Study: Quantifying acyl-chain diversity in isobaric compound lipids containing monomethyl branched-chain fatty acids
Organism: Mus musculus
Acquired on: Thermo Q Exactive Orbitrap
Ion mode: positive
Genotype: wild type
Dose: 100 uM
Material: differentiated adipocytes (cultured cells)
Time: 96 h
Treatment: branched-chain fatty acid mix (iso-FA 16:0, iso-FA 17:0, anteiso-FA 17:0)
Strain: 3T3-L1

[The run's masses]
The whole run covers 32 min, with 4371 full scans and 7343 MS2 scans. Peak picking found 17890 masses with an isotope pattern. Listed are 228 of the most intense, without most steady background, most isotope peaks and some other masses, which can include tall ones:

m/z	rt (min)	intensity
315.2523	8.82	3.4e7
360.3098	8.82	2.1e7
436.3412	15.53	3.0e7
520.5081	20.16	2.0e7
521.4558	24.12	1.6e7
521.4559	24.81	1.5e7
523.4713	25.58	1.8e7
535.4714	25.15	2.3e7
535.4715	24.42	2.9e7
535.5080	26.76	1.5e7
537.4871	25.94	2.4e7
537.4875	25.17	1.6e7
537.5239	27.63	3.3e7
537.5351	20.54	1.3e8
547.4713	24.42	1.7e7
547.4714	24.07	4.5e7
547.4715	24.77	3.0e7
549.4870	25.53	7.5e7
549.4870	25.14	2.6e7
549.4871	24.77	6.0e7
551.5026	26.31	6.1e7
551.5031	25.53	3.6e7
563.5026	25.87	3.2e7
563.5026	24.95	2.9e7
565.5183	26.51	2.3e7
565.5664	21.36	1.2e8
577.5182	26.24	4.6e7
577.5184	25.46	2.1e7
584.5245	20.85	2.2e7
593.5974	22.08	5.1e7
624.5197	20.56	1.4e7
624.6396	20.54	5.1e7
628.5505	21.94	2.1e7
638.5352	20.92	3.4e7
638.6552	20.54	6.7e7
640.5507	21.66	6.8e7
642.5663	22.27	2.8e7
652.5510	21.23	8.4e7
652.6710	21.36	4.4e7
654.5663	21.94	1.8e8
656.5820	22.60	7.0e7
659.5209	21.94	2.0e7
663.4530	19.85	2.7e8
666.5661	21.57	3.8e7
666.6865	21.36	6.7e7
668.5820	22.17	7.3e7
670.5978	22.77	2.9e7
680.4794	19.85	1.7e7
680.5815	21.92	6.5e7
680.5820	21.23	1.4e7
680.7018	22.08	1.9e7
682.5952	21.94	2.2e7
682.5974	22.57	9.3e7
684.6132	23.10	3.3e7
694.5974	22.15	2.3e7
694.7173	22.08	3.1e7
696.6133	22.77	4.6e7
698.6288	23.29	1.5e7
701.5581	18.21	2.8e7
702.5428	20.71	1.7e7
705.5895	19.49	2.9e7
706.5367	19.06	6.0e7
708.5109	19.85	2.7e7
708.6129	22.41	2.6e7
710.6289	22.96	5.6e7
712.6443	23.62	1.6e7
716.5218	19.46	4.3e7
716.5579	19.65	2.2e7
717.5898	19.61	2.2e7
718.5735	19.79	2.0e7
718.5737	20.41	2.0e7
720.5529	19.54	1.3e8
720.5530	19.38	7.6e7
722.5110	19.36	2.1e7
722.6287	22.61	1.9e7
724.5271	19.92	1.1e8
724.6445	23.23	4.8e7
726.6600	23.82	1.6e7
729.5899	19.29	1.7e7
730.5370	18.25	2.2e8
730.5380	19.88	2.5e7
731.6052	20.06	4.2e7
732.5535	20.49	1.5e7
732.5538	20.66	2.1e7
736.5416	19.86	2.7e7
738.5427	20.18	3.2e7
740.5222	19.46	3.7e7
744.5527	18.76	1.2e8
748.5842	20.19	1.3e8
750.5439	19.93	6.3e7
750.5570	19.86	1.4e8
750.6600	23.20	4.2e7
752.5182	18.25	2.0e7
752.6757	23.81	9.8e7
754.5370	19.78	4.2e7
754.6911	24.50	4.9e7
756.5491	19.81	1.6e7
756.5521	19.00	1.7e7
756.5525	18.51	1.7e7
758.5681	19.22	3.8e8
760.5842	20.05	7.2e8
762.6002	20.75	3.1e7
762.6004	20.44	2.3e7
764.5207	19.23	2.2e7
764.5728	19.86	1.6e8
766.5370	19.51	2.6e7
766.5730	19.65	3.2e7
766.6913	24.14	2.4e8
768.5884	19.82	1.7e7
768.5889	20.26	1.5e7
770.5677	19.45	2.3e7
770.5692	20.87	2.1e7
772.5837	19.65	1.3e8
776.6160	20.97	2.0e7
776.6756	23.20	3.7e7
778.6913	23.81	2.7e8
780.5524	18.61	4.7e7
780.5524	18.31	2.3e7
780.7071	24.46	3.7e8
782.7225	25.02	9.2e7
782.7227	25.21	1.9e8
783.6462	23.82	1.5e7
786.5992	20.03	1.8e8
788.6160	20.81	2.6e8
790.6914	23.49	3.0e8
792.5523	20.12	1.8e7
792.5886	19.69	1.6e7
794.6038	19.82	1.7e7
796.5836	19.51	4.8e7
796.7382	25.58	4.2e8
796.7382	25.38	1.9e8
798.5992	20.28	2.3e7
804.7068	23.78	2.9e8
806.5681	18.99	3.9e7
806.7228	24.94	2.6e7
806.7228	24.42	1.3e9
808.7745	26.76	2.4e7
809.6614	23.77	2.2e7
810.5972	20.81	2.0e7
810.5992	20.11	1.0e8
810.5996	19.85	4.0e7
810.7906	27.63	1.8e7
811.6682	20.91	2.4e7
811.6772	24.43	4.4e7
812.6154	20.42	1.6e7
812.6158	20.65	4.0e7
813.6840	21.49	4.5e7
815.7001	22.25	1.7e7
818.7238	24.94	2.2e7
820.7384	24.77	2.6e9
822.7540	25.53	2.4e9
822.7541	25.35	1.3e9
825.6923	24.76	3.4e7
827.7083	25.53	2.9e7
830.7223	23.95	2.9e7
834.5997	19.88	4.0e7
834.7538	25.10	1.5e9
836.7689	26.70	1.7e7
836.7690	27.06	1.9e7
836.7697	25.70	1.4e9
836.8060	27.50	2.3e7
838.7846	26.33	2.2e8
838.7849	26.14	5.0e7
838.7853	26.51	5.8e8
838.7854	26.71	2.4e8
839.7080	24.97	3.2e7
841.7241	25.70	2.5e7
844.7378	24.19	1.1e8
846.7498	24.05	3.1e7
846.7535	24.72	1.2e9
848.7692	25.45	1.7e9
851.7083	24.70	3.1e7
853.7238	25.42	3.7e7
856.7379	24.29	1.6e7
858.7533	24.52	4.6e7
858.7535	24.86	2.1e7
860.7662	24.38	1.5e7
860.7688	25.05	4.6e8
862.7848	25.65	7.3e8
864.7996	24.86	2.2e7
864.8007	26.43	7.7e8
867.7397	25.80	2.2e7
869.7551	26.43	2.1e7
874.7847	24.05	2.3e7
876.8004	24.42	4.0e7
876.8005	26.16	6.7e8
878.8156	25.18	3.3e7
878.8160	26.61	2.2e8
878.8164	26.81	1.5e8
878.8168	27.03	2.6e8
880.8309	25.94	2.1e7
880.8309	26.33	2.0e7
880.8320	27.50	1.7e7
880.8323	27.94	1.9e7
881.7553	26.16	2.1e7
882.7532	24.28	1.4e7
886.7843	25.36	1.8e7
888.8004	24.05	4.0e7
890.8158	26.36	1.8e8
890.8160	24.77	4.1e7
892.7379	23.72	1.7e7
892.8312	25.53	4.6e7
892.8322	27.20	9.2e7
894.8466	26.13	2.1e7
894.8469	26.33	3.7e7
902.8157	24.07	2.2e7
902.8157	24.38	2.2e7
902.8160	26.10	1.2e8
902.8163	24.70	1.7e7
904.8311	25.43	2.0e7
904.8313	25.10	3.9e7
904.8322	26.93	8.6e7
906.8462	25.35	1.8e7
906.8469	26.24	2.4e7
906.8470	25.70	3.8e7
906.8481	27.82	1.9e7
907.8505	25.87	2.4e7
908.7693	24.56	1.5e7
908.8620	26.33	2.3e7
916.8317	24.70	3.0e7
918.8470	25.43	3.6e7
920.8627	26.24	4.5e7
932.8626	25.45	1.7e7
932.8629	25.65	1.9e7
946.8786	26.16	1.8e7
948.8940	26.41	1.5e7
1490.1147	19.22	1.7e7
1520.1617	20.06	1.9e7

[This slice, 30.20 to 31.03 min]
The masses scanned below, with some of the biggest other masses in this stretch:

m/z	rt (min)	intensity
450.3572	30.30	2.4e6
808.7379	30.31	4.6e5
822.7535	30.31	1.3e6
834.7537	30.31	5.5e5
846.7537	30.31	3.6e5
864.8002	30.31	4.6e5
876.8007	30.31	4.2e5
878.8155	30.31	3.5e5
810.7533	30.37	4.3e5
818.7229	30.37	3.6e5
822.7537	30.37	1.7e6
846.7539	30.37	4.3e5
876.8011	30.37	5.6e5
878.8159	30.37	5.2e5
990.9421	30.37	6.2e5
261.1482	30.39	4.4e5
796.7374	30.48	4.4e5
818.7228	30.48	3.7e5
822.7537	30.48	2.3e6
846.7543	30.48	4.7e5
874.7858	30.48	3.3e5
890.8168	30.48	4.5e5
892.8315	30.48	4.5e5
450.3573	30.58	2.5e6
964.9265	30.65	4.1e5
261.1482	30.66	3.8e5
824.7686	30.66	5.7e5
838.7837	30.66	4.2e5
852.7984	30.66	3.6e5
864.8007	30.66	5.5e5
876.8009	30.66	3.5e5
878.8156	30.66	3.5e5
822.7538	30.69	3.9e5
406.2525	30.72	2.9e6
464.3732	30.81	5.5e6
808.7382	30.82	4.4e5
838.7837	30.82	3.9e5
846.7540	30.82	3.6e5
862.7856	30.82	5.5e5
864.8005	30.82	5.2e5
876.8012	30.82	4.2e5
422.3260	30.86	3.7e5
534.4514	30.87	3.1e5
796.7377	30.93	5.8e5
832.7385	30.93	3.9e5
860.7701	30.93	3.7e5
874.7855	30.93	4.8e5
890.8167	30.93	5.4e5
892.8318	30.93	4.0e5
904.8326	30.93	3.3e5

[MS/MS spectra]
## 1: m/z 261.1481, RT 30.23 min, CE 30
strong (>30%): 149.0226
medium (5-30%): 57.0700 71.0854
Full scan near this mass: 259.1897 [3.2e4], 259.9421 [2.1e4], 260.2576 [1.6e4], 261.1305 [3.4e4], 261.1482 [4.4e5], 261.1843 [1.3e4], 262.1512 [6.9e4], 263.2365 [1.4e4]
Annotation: Composition C16H21O3+; not identified further.
Peak formulas, by exact mass:
- m/z 57.0700 C4H9+
- m/z 71.0854 C5H11+
- m/z 149.0226 C8H5O3+

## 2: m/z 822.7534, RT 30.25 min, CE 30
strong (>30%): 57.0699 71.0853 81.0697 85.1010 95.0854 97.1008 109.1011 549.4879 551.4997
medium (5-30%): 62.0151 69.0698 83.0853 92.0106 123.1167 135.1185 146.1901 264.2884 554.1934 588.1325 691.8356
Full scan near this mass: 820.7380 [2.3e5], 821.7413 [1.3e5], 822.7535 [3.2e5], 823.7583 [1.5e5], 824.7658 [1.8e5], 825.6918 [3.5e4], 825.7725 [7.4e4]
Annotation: [M+NH4]+ of TG 48:1, C51H96O6 (rule-based lipid annotation).
Peak formulas, by exact mass:
- m/z 57.0699 C4H9+
- m/z 69.0698 C5H9+
- m/z 71.0853 C5H11+
- m/z 81.0697 C6H9+
- m/z 83.0853 C6H11+
- m/z 85.1010 C6H13+
- m/z 95.0854 C7H11+
- m/z 97.1008 C7H13+
- m/z 109.1011 C8H13+
- m/z 123.1167 C9H15+
- m/z 549.4879 C35H65O4+

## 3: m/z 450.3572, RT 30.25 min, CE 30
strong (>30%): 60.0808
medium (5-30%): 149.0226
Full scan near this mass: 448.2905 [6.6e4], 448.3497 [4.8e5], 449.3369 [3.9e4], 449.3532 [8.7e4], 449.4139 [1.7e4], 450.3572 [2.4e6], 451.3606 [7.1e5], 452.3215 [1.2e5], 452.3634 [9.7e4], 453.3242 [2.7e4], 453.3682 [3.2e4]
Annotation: Composition C27H48NO4+; not identified further.
Peak formulas, by exact mass:
- m/z 60.0808 C3H10N+
- m/z 149.0226 C8H5O3+

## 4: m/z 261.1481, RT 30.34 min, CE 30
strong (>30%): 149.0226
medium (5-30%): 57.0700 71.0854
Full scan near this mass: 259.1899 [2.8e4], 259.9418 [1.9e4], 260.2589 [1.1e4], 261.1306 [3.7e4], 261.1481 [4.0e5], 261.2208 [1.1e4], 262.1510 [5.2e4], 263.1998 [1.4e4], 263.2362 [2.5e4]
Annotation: Composition C16H21O3+; not identified further. Likely class: Benzene and substituted derivatives.
Peak formulas, by exact mass:
- m/z 57.0700 C4H9+
- m/z 71.0854 C5H11+
- m/z 149.0226 C8H5O3+

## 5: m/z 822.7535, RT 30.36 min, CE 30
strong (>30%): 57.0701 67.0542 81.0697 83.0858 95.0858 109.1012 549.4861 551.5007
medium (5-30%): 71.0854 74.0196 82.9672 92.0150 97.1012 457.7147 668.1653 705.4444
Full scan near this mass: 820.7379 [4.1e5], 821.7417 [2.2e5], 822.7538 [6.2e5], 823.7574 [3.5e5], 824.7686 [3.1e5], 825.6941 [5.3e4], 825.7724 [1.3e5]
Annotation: Lipid: TG 48:1 (C51H96O6, [M+NH4]+).
Peak formulas, by exact mass:
- m/z 57.0701 C4H9+
- m/z 67.0542 C5H7+
- m/z 71.0854 C5H11+
- m/z 81.0697 C6H9+
- m/z 83.0858 C6H11+
- m/z 95.0858 C7H11+
- m/z 97.1012 C7H13+
- m/z 109.1012 C8H13+
- m/z 549.4861 C35H65O4+
- m/z 551.5007 C35H67O4+

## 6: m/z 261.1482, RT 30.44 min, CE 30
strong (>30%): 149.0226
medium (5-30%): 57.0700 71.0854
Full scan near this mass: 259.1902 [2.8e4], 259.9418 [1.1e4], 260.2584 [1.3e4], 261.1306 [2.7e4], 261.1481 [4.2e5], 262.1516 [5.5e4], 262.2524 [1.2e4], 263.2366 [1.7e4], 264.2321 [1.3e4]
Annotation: Composition C16H21O3+; not identified further. Likely class: Benzene and substituted derivatives.
Peak formulas, by exact mass:
- m/z 57.0700 C4H9+
- m/z 71.0854 C5H11+
- m/z 149.0226 C8H5O3+

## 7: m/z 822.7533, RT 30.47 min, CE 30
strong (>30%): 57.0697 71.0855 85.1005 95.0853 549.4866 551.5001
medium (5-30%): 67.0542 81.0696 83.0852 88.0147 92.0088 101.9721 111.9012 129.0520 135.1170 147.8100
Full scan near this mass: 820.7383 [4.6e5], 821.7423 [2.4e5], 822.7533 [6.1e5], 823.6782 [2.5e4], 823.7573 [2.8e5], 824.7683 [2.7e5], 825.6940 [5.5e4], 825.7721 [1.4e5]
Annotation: [M+NH4]+ of TG 48:1, C51H96O6 (rule-based lipid annotation).
Peak formulas, by exact mass:
- m/z 57.0697 C4H9+
- m/z 67.0542 C5H7+
- m/z 71.0855 C5H11+
- m/z 81.0696 C6H9+
- m/z 83.0852 C6H11+
- m/z 85.1005 C6H13+
- m/z 95.0853 C7H11+
- m/z 135.1170 C10H15+
- m/z 549.4866 C35H65O4+
- m/z 551.5001 C35H67O4+

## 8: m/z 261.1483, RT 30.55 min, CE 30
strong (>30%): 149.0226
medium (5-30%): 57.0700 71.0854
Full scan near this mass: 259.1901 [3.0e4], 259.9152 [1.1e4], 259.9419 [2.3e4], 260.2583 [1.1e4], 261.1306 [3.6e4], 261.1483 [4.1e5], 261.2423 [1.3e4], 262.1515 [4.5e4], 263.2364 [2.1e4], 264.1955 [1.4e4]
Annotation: Composition C16H21O3+; not identified further. Likely class: Benzene and substituted derivatives.
Peak formulas, by exact mass:
- m/z 57.0700 C4H9+
- m/z 71.0854 C5H11+
- m/z 149.0226 C8H5O3+

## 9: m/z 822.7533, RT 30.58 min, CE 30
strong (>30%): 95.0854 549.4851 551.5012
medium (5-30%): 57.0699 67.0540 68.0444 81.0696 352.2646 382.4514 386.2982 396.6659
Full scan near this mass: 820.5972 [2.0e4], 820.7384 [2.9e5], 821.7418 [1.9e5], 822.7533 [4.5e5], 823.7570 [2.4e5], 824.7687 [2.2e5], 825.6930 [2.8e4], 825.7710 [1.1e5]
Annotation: Level 3: TG 48:1 | C51H96O6 | [M+NH4]+. Sum composition; the individual chains are not resolved.
Peak formulas, by exact mass:
- m/z 57.0699 C4H9+
- m/z 67.0540 C5H7+
- m/z 81.0696 C6H9+
- m/z 95.0854 C7H11+
- m/z 549.4851 C35H65O4+
- m/z 551.5012 C35H67O4+

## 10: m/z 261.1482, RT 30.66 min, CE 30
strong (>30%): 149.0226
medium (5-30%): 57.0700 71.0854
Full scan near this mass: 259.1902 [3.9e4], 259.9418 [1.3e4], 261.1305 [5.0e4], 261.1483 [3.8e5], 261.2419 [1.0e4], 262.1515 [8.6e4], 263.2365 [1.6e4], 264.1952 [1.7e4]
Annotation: Composition C16H21O3+; not identified further. Likely class: Benzene and substituted derivatives.
Peak formulas, by exact mass:
- m/z 57.0700 C4H9+
- m/z 71.0854 C5H11+
- m/z 149.0226 C8H5O3+

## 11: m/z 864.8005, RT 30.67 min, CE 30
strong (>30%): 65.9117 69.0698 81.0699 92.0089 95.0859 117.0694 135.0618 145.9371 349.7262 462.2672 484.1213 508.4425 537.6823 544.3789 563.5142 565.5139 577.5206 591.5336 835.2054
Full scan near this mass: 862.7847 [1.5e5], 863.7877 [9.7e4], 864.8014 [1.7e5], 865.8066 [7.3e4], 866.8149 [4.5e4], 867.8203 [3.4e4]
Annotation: Level 3: TG 51:1 | C54H102O6 | [M+NH4]+.
Peak formulas, by exact mass:
- m/z 69.0698 C5H9+
- m/z 81.0699 C6H9+
- m/z 95.0859 C7H11+
- m/z 117.0694 C9H9+
- m/z 591.5336 C38H71O4+

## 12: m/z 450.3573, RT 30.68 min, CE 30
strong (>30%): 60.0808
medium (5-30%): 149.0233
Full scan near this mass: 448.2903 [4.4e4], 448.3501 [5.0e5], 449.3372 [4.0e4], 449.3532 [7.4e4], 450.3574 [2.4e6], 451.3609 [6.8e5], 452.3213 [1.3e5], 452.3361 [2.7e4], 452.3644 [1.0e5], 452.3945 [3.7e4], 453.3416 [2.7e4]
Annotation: Composition C27H48NO4+; not identified further.
Peak formulas, by exact mass:
- m/z 60.0808 C3H10N+
- m/z 149.0233 C8H5O3+

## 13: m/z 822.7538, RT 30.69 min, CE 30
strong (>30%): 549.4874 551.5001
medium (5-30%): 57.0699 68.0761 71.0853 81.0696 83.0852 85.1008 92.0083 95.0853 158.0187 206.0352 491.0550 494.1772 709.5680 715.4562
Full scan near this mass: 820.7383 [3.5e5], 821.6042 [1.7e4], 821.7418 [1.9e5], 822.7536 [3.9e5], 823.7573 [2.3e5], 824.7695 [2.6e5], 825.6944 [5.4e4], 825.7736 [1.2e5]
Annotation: triacylglycerol; TG 48:1; C51H96O6; [M+NH4]+.
Peak formulas, by exact mass:
- m/z 57.0699 C4H9+
- m/z 71.0853 C5H11+
- m/z 81.0696 C6H9+
- m/z 83.0852 C6H11+
- m/z 85.1008 C6H13+
- m/z 95.0853 C7H11+
- m/z 549.4874 C35H65O4+
- m/z 551.5001 C35H67O4+

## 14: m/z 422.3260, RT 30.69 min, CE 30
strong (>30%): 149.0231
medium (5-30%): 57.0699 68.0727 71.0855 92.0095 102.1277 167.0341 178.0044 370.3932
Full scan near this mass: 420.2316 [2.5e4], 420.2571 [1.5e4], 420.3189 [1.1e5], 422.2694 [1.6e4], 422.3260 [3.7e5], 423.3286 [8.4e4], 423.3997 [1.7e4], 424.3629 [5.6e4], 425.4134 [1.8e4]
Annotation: Likely formula C25H40O4 ([M+NH4]+, ion C25H44NO4+). Likely class: Benzene and substituted derivatives.
Peak formulas, by exact mass:
- m/z 57.0699 C4H9+
- m/z 71.0855 C5H11+
- m/z 149.0231 C8H5O3+
- m/z 167.0341 C8H7O4+

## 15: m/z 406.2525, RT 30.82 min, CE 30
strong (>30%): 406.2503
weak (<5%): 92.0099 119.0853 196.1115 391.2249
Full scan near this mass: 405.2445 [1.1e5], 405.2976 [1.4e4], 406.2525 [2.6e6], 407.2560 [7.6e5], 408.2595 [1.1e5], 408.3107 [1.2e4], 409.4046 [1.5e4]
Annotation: [M+H]+ of C30H31N; best candidate, uncertain: diAMS, CC(C)(c1ccccc1)c1ccc(Nc2ccc(C(C)(C)c3ccccc3)cc2)cc1. Likely class: Benzene and substituted derivatives.
Peak formulas, by exact mass:
- m/z 119.0853 C9H11+
- m/z 196.1115 C14H14N+
- m/z 406.2503 C30H32N+ (precursor)
Chance of each structure for C30H31N [M+H]+:
- diAMS, CC(C)(c1ccccc1)c1ccc(Nc2ccc(C(C)(C)c3ccccc3)cc2)cc1, p=0.68
- something else, p=0.32

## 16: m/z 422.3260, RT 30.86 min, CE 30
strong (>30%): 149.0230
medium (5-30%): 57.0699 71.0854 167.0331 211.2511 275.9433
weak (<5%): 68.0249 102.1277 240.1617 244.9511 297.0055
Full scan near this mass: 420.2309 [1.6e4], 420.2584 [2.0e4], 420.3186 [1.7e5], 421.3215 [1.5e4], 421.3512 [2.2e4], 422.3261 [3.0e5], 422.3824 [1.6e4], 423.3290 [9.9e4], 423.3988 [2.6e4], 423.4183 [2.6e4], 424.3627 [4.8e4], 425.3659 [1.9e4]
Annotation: Likely formula C25H40O4 ([M+NH4]+, ion C25H44NO4+). Likely class: Benzene and substituted derivatives.
Peak formulas, by exact mass:
- m/z 57.0699 C4H9+
- m/z 71.0854 C5H11+
- m/z 149.0230 C8H5O3+
- m/z 167.0331 C8H7O4+

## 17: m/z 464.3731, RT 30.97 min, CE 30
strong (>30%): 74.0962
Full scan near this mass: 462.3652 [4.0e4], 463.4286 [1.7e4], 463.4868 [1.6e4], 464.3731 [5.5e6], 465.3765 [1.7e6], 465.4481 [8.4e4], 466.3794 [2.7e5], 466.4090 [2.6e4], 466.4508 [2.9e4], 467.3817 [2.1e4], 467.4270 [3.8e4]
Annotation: Tentative composition C28H50NO4+.
Peak formulas, by exact mass:
- m/z 74.0962 C4H12N+

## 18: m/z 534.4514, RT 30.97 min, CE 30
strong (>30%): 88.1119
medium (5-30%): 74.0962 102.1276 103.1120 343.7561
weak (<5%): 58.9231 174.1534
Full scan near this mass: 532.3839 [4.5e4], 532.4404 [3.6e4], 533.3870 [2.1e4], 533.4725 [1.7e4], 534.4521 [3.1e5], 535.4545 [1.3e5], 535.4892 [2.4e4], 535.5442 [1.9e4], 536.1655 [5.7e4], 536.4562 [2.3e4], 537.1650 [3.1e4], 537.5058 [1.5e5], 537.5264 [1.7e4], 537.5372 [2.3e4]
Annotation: Formula only (level 4): ion C33H60NO4+; adduct uncertain.
Peak formulas, by exact mass:
- m/z 74.0962 C4H12N+
- m/z 88.1119 C5H14N+
- m/z 102.1276 C6H16N+
- m/z 103.1120 C6H15O+

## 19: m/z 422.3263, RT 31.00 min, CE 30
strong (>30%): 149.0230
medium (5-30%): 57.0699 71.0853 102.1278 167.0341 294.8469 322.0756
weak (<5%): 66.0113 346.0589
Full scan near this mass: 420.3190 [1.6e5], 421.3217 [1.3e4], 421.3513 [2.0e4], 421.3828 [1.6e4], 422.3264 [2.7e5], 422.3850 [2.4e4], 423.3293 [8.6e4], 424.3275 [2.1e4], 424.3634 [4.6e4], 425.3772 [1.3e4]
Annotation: Likely formula C25H40O4 ([M+NH4]+, ion C25H44NO4+). Likely class: Benzene and substituted derivatives.
Peak formulas, by exact mass:
- m/z 57.0699 C4H9+
- m/z 71.0853 C5H11+
- m/z 149.0230 C8H5O3+
- m/z 167.0341 C8H7O4+

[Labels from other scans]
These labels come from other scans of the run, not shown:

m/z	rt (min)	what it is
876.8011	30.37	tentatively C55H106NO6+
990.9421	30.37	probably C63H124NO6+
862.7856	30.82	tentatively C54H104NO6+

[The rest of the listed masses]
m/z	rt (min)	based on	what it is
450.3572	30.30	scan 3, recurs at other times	C27H48NO4+ (perhaps background, or a peak's tail)
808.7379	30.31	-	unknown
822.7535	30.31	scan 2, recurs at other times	TG 48:1, C51H96O6 [M+NH4]+ (perhaps background, or a peak's tail)
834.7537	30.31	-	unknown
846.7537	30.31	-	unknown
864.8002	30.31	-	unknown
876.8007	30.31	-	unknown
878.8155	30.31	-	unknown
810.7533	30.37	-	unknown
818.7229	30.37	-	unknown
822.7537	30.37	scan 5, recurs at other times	TG 48:1, C51H96O6 [M+NH4]+ (perhaps background, or a peak's tail)
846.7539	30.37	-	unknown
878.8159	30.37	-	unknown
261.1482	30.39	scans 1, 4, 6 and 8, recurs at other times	C16H21O3+ (perhaps background, or a peak's tail)
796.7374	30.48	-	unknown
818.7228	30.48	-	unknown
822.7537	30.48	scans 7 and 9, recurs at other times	TG 48:1, C51H96O6 [M+NH4]+ (perhaps background, or a peak's tail)
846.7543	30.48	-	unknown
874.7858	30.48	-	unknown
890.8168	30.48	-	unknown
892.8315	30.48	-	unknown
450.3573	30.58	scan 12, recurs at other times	C27H48NO4+ (perhaps background, or a peak's tail)
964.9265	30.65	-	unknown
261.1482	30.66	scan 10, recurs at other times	C16H21O3+ (perhaps background, or a peak's tail)
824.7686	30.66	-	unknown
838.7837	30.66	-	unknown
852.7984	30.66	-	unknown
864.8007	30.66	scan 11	TG 51:1, C54H102O6 [M+NH4]+
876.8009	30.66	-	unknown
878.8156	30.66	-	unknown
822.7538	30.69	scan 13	TG 48:1, C51H96O6 [M+NH4]+
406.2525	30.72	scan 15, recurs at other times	tentatively diAMS, C30H31N [M+H]+, usually a lab contaminant (perhaps background, or a peak's tail)
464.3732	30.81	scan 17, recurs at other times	tentatively C28H50NO4+ (perhaps background, or a peak's tail)
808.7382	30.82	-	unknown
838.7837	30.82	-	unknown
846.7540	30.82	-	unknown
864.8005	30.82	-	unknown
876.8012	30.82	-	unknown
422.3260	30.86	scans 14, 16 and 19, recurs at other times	probably C25H40O4 [M+NH4]+ (perhaps background, or a peak's tail)
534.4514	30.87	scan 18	C33H60NO4+
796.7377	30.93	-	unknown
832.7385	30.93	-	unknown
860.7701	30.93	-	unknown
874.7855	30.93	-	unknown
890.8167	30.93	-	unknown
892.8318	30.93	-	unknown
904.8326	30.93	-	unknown